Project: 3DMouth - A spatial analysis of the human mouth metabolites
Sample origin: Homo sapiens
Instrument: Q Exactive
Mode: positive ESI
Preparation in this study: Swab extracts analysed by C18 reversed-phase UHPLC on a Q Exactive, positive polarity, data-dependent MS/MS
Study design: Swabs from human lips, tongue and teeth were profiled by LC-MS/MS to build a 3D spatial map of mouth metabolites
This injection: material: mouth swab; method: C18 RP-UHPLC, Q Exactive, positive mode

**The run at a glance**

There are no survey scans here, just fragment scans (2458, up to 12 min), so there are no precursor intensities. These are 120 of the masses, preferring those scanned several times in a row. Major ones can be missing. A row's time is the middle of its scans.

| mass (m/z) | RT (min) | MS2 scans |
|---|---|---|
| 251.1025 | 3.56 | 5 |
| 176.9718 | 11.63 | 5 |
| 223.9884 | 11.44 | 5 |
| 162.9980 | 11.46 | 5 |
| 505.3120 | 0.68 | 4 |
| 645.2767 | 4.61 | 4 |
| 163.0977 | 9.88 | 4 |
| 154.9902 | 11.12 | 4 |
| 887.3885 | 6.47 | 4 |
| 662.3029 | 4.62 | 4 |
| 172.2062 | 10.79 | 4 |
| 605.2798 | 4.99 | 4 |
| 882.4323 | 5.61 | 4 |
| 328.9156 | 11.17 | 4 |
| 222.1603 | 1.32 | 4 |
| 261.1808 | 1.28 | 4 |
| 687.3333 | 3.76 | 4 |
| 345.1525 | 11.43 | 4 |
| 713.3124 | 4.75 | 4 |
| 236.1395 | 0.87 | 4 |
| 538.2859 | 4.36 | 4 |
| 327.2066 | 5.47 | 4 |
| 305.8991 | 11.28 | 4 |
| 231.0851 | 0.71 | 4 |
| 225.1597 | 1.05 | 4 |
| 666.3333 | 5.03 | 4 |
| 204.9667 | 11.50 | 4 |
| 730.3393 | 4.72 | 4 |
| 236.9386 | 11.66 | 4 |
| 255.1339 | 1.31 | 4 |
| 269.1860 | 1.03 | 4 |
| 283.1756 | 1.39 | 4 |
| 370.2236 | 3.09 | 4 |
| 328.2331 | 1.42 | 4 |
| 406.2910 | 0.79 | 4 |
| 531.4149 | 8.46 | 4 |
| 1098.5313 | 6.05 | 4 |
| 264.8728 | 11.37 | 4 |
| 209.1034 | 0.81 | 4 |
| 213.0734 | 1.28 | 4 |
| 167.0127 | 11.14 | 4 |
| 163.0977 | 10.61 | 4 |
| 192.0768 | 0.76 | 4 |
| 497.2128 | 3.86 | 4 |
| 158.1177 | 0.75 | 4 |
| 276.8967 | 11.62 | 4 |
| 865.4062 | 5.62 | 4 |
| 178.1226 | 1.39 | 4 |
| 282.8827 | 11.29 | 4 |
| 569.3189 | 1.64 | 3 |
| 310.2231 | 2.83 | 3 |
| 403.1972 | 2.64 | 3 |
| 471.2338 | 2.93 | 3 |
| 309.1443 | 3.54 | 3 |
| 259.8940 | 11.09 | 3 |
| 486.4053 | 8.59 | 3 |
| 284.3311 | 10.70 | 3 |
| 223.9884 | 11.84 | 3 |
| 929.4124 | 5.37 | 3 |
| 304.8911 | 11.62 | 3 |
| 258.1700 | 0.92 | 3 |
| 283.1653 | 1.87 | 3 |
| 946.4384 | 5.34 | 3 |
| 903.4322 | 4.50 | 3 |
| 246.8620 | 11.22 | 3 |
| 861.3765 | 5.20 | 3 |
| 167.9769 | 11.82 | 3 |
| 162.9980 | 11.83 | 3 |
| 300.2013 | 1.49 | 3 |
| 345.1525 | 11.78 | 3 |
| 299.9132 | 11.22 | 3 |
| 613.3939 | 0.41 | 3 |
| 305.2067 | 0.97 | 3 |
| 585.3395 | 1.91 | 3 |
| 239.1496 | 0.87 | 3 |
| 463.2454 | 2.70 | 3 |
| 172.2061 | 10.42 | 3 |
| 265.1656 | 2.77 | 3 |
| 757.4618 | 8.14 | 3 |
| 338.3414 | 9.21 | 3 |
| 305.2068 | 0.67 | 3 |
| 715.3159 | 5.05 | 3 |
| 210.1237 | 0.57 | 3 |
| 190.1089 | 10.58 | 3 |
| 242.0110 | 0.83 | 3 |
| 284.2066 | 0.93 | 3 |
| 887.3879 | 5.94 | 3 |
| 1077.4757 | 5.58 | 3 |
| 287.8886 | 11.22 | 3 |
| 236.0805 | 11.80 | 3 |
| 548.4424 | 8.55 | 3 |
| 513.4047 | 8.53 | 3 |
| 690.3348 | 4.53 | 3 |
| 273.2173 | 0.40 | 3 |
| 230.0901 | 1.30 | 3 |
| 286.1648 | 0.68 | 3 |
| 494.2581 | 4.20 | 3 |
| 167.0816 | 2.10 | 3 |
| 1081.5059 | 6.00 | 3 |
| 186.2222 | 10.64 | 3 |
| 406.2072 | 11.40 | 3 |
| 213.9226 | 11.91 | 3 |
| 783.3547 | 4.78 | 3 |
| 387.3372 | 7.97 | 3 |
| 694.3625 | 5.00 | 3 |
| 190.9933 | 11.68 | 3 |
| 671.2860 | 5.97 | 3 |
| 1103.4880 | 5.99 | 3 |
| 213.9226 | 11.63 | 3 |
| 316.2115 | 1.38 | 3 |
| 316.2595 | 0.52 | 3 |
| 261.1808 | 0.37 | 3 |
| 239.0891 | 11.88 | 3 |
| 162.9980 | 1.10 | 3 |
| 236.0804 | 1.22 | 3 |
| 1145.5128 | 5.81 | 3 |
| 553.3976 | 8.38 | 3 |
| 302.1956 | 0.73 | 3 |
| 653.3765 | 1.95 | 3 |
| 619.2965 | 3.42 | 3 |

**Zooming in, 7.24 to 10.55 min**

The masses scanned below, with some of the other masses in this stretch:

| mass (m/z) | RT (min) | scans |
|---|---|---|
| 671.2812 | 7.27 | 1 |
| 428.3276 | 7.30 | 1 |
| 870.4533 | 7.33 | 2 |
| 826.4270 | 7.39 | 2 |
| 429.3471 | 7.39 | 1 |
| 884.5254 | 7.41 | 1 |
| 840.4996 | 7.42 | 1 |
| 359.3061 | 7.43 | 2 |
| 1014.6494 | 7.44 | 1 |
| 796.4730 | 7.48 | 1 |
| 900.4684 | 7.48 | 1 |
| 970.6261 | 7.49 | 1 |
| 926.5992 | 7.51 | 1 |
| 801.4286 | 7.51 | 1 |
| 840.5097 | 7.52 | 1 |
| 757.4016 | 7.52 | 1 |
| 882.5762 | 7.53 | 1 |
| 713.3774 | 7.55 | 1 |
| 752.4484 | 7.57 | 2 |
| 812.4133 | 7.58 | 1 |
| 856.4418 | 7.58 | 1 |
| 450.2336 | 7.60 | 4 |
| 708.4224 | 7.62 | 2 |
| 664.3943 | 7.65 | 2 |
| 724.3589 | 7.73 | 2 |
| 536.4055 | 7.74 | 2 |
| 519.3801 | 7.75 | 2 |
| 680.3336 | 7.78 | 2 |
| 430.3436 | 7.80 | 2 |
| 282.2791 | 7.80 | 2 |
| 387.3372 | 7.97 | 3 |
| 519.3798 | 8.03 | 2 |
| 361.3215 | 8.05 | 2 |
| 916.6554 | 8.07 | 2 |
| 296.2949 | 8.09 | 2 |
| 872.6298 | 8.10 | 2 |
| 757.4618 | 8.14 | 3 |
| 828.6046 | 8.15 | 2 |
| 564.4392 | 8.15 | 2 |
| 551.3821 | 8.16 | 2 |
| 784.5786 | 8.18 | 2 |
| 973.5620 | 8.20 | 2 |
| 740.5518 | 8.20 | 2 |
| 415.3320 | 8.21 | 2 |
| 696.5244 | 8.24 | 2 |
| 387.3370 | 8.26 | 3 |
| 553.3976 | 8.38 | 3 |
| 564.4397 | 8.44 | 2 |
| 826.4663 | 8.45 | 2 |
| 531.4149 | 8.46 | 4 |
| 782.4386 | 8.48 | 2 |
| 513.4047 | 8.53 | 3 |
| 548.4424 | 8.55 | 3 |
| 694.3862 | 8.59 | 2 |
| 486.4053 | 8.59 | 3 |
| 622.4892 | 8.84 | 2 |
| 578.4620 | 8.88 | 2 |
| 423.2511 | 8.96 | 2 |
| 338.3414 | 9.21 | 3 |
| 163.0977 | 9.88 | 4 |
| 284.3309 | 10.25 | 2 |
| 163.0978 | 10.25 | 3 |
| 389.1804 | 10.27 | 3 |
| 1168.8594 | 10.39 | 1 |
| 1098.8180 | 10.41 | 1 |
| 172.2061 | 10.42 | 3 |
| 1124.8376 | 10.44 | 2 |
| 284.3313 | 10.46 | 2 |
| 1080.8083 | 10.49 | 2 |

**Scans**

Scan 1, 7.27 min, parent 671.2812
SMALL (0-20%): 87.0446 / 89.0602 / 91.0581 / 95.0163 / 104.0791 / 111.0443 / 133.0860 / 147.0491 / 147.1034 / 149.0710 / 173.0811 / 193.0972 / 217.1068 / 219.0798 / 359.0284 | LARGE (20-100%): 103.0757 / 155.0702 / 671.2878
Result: By mass alone: 89.0602 C4H9O2+, 87.0446 C4H7O2+. No confident formula. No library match.

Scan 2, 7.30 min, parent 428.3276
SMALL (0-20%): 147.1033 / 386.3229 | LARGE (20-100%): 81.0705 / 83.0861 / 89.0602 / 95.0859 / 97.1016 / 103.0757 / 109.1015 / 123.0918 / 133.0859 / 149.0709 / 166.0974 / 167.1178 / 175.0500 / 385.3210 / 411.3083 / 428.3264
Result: Mass differences fit HNCO to 385.3210. By mass alone: 97.1016 C7H13+, 89.0602 C4H9O2+, 83.0861 C6H11+. No confident formula. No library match.

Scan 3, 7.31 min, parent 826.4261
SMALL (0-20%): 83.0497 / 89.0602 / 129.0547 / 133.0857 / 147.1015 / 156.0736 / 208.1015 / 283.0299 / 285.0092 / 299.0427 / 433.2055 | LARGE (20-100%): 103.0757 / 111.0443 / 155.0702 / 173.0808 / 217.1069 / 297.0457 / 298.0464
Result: By mass alone: 89.0602 C4H9O2+. No confident formula. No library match.

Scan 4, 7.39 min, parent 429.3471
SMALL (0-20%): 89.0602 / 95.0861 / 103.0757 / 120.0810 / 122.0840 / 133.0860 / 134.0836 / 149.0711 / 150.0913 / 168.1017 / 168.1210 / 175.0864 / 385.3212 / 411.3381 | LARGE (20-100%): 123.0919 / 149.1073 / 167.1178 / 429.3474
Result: C27H45N2O2+; most likely C27H44N2O2 as [M+H]+. No structure assigned. Confidence 0.85.
Peaks:
- 429.3474 C27H45N2O2+ precursor
- 411.3381 C27H43N2O+ (loss of H2O)
- 385.3212 C25H41N2O+ (loss of C2H4O)
- 175.0864 C10H11N2O+
- 168.1017 C9H14NO2+
- 167.1178 C9H15N2O+
- 150.0913 C9H12NO+
- 149.1073 C9H13N2+
- 149.0711 C8H9N2O+
- 123.0919 C7H11N2+
- 120.0810 C8H10N+
- 103.0757 C5H11O2+
- 95.0861 C7H11+

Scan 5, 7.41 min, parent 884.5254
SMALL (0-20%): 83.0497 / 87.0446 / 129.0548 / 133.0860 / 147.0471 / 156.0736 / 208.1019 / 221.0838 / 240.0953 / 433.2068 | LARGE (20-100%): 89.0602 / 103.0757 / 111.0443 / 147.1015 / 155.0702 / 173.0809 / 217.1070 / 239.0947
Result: By mass alone: 89.0602 C4H9O2+, 87.0446 C4H7O2+. No confident formula. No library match.

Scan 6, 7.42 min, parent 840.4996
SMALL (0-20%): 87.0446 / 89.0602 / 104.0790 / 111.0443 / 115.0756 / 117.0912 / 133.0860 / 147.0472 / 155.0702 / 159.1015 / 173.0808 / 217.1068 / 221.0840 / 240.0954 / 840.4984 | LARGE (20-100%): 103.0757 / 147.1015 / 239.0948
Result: By mass alone: 89.0602 C4H9O2+, 87.0446 C4H7O2+. No confident formula. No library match.

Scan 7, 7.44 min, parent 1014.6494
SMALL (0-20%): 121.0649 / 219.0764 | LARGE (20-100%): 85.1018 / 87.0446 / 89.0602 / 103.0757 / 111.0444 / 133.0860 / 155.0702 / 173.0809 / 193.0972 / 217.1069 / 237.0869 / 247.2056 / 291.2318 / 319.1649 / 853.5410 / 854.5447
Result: By mass alone: 89.0602 C4H9O2+, 87.0446 C4H7O2+, 85.1018 C6H13+. No confident formula. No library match.

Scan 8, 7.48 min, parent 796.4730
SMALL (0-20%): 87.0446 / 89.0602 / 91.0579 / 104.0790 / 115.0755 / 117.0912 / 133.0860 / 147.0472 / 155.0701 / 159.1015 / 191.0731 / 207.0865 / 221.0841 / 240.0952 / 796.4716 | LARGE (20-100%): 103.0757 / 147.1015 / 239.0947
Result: By mass alone: 89.0602 C4H9O2+, 87.0446 C4H7O2+. No confident formula. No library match.

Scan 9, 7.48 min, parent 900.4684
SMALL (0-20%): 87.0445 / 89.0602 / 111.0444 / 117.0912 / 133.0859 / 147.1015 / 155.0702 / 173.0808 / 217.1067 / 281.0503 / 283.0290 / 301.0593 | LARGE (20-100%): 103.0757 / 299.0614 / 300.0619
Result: Likely siloxane background ion. Confidence 0.95.

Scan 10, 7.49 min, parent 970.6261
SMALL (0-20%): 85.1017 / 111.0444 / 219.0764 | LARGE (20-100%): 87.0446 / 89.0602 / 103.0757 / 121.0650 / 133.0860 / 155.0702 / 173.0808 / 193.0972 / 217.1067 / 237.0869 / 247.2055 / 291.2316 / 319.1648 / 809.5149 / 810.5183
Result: By mass alone: 89.0602 C4H9O2+, 87.0446 C4H7O2+, 85.1017 C6H13+. No confident formula. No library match.

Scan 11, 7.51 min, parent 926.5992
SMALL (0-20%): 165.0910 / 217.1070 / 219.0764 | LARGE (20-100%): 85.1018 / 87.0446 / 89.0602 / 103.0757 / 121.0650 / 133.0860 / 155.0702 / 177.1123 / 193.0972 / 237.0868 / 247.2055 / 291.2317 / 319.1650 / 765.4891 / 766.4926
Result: By mass alone: 89.0602 C4H9O2+, 87.0446 C4H7O2+, 85.1018 C6H13+. No confident formula. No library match.

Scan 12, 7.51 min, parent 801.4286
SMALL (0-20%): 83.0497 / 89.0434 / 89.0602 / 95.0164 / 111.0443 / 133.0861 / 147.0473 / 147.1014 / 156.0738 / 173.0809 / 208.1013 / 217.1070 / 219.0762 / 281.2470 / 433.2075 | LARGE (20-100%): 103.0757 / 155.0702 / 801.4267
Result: By mass alone: 89.0602 C4H9O2+. No confident formula. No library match.

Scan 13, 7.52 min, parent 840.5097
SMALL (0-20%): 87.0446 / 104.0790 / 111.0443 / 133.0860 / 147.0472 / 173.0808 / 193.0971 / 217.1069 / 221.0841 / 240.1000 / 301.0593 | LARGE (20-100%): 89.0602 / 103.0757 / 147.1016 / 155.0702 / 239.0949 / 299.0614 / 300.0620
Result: By mass alone: 89.0602 C4H9O2+, 87.0446 C4H7O2+. No confident formula. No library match.

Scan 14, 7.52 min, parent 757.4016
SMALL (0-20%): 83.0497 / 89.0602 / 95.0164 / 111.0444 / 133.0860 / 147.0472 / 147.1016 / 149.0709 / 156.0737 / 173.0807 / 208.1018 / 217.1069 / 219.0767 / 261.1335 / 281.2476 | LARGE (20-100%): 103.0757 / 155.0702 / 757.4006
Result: By mass alone: 89.0602 C4H9O2+. No confident formula. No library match.

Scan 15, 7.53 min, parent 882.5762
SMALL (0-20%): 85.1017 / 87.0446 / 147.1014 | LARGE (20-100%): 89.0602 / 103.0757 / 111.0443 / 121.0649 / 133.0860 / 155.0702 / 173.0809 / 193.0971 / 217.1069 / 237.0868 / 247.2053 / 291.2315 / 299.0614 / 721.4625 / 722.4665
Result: Best ion formula, uncertain: C44H84NO16+. Confidence 0.69.
Peaks:
- 722.4665 C36H68NO13+ (loss of C8H16O3)
- 721.4625 C33H69O16+ (loss of C11H15N)
- 299.0614 C9H15O11+
- 291.2315 C19H31O2+
- 247.2053 C17H27O+
- 217.1069 C10H17O5+
- 147.1014 C7H15O3+
- 133.0860 C6H13O3+
- 121.0649 C8H9O+
- 111.0443 C6H7O2+
- 103.0757 C5H11O2+
- 89.0602 C4H9O2+
- 87.0446 C4H7O2+
- 85.1017 C6H13+

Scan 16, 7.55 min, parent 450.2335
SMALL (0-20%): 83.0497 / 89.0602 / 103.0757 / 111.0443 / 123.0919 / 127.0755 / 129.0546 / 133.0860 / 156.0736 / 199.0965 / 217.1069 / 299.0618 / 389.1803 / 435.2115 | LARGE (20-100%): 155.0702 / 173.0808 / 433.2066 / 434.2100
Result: Likely 1,4,7,14,17,20-hexaoxacyclohexacosane-8,13,21,26-tetrone, O=C1CCCCC(=O)OCCOCCOC(=O)CCCCC(=O)OCCOCCO1 (C20H32O10, [M+NH4]+). Confidence 0.74. Likely class: Carboxylic acids and derivatives.
Peaks:
- 433.2066 C20H33O10+ (loss of NH3)
- 389.1803 C18H29O9+ (loss of C2H7NO)
- 217.1069 C10H17O5+
- 111.0443 C6H7O2+
- 103.0757 C5H11O2+
- 89.0602 C4H9O2+
- 83.0497 C5H7O+
Possible structures for C20H32O10 [M+NH4]+ (probability):
- 1,4,7,14,17,20-hexaoxacyclohexacosane-8,13,21,26-tetrone, O=C1CCCCC(=O)OCCOCCOC(=O)CCCCC(=O)OCCOCCO1: 74%
- other: 26%

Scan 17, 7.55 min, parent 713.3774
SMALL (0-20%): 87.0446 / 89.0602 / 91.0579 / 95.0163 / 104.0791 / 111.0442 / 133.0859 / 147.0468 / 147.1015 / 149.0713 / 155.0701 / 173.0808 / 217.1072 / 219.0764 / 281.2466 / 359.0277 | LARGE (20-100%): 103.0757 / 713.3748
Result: By mass alone: 89.0602 C4H9O2+, 87.0446 C4H7O2+. No confident formula. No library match.

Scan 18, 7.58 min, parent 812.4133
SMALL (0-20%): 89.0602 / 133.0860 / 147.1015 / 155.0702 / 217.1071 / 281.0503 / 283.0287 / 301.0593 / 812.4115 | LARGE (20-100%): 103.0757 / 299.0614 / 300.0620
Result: Likely siloxane background ion. Confidence 0.95.

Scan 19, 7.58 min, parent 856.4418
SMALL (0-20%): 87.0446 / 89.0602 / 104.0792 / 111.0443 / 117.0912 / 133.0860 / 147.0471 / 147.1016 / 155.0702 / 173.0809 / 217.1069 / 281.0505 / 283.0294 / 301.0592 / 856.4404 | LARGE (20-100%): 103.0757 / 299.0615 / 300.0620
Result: Likely siloxane background ion. Confidence 0.95.

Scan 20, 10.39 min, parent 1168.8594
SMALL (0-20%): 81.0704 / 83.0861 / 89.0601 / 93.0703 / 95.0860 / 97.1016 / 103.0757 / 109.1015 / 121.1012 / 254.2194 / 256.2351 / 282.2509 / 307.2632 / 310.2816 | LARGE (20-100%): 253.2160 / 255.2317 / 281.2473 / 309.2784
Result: By mass alone: 97.1016 C7H13+, 89.0601 C4H9O2+, 83.0861 C6H11+. No confident formula. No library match.

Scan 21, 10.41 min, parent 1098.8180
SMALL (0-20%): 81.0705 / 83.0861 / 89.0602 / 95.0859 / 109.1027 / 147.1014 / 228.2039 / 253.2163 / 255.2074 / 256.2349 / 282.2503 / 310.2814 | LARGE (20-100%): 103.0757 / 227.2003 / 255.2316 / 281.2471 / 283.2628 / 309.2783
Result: By mass alone: 109.1027 C8H13+, 89.0602 C4H9O2+, 83.0861 C6H11+. No confident formula. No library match.

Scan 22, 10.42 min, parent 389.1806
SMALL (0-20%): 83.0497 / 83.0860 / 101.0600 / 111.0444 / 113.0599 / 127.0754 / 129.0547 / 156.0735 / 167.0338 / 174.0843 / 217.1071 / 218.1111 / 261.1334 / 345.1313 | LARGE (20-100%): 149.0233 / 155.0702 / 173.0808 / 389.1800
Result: [M+H]+ of C18H28O9; best candidate, uncertain: 1,4,7,14,17-pentaoxacyclotricosane-8,13,18,23-tetrone, O=C1CCCCC(=O)OCCOC(=O)CCCCC(=O)OCCOCCO1. Confidence 0.65.
Peaks:
- 389.1800 C18H29O9+ precursor
- 261.1334 C12H21O6+ (loss of C6H8O3)
- 217.1071 C10H17O5+ (loss of C8H12O4)
- 167.0338 C8H7O4+
- 149.0233 C8H5O3+
- 129.0547 C6H9O3+
- 127.0754 C7H11O2+
- 111.0444 C6H7O2+
- 83.0497 C5H7O+
Possible structures for C18H28O9 [M+H]+ (probability):
- 1,4,7,14,17-pentaoxacyclotricosane-8,13,18,23-tetrone, O=C1CCCCC(=O)OCCOC(=O)CCCCC(=O)OCCOCCO1: 65%
- other: 35%

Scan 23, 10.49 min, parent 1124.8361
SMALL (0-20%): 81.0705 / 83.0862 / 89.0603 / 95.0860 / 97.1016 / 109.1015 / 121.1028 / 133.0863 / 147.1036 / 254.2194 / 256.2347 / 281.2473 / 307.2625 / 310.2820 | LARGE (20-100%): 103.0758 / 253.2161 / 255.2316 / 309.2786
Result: By mass alone: 89.0603 C4H9O2+, 83.0862 C6H11+. No confident formula. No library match.

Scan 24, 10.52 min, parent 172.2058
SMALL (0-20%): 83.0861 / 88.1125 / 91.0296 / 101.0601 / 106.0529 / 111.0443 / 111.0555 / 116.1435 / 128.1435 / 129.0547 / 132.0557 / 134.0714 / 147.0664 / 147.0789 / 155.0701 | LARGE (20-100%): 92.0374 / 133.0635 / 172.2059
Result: Best ion formula, uncertain: C11H26N+. This spectrum alone may not be enough to confirm it.

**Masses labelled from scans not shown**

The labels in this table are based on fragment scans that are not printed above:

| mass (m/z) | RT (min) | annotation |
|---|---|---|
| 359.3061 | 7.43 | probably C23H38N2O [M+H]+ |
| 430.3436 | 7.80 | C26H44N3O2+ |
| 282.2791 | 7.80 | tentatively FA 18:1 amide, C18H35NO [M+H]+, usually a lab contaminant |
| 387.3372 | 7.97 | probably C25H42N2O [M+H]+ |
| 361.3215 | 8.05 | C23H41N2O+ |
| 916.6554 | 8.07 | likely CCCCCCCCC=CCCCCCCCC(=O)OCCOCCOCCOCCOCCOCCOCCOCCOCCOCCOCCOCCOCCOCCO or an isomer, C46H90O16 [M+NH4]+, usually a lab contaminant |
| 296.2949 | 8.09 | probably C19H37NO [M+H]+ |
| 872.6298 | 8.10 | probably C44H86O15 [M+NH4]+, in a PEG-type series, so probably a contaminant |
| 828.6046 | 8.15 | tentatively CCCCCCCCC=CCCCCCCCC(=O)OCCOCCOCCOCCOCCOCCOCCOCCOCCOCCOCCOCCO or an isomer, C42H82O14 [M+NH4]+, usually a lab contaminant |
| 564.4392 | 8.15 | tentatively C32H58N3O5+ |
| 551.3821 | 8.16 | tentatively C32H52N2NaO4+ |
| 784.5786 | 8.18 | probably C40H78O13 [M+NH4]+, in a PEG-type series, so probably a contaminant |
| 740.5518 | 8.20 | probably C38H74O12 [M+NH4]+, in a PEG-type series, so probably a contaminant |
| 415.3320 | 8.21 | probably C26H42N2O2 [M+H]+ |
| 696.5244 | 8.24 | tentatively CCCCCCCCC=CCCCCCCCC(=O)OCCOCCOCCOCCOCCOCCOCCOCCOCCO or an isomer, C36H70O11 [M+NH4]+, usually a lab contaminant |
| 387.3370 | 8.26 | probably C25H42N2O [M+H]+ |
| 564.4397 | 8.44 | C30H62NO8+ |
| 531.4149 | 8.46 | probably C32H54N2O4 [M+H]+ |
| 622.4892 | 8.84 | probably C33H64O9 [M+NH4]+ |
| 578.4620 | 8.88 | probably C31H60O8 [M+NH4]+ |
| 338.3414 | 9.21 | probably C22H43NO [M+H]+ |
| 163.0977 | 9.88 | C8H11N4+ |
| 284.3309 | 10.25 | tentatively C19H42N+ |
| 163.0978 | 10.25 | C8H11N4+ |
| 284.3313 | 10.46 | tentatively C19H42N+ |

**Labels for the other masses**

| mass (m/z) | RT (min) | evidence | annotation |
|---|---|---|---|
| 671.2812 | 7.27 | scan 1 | unknown |
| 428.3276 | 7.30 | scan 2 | unknown |
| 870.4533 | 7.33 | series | likely a PEG-type polymer or detergent, in a series 44.026 Da apart in neutral mass |
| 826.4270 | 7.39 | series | likely a PEG-type polymer or detergent, in a series 44.026 Da apart in neutral mass |
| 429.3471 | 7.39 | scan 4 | probably C27H44N2O2 [M+H]+ |
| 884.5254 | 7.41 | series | likely a PEG-type polymer or detergent, in a series 44.026 Da apart in neutral mass |
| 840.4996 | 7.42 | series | likely a PEG-type polymer or detergent, in a series 44.026 Da apart in neutral mass |
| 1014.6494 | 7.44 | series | likely a PEG-type polymer or detergent, in a series 44.026 Da apart in neutral mass |
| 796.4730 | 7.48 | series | likely a PEG-type polymer or detergent, in a series 44.026 Da apart in neutral mass |
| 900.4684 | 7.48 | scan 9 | probably a siloxane background ion, in a PEG-type series, so probably a contaminant |
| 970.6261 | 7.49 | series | likely a PEG-type polymer or detergent, in a series 44.026 Da apart in neutral mass |
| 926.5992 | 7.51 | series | likely a PEG-type polymer or detergent, in a series 44.026 Da apart in neutral mass |
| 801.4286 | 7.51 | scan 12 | unknown |
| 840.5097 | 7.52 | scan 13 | unknown |
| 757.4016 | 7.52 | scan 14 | unknown |
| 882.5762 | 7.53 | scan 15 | tentatively C44H84NO16+, in a PEG-type series, so probably a contaminant |
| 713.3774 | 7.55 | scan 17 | unknown |
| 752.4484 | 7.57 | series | likely a PEG-type polymer or detergent, in a series 44.026 Da apart in neutral mass |
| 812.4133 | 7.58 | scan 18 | probably a siloxane background ion, in a PEG-type series, so probably a contaminant |
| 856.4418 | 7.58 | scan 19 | probably a siloxane background ion, in a PEG-type series, so probably a contaminant |
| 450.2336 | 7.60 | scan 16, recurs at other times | likely 1,4,7,14,17,20-hexaoxacyclohexacosane-8,13,21,26-tetrone, C20H32O10 [M+NH4]+, usually a lab contaminant (perhaps background, or a peak's tail) |
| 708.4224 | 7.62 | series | likely a PEG-type polymer or detergent, in a series 44.026 Da apart in neutral mass |
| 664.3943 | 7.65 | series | likely a PEG-type polymer or detergent, in a series 44.026 Da apart in neutral mass |
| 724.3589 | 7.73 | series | likely a PEG-type polymer or detergent, in a series 44.026 Da apart in neutral mass |
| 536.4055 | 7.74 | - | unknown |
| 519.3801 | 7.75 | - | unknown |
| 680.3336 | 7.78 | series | likely a PEG-type polymer or detergent, in a series 44.026 Da apart in neutral mass |
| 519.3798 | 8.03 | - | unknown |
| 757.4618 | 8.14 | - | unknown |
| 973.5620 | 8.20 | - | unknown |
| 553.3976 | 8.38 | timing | probably [M+Na]+ of the molecule that gives 531.4149 (C32H54N2O4) |
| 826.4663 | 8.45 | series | likely a PEG-type polymer or detergent, in a series 44.026 Da apart in neutral mass |
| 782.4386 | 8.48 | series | likely a PEG-type polymer or detergent, in a series 44.026 Da apart in neutral mass |
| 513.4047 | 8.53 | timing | probably [M+H-H2O]+ of the molecule that gives 531.4149 (C32H54N2O4) |
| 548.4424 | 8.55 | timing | probably [M+NH4]+ of the molecule that gives 531.4149 (C32H54N2O4) |
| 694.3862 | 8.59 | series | likely a PEG-type polymer or detergent, in a series 44.026 Da apart in neutral mass |
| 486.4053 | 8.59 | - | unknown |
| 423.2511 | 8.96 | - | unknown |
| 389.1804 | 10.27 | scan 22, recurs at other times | tentatively 1,4,7,14,17-pentaoxacyclotricosane-8,13,18,23-tetrone, C18H28O9 [M+H]+, usually a lab contaminant (perhaps background, or a peak's tail) |
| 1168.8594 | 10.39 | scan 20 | unknown |
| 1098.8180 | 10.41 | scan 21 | unknown |
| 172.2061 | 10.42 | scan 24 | tentatively C11H26N+ |
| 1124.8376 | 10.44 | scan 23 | unknown |
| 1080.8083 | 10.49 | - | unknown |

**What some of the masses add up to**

- At 8.46 min, 4 masses probably come from one molecule, C32H54N2O4: 531.4149 [M+H]+, 553.3976 [M+Na]+, 548.4424 [M+NH4]+ and 513.4047 [M+H-H2O]+.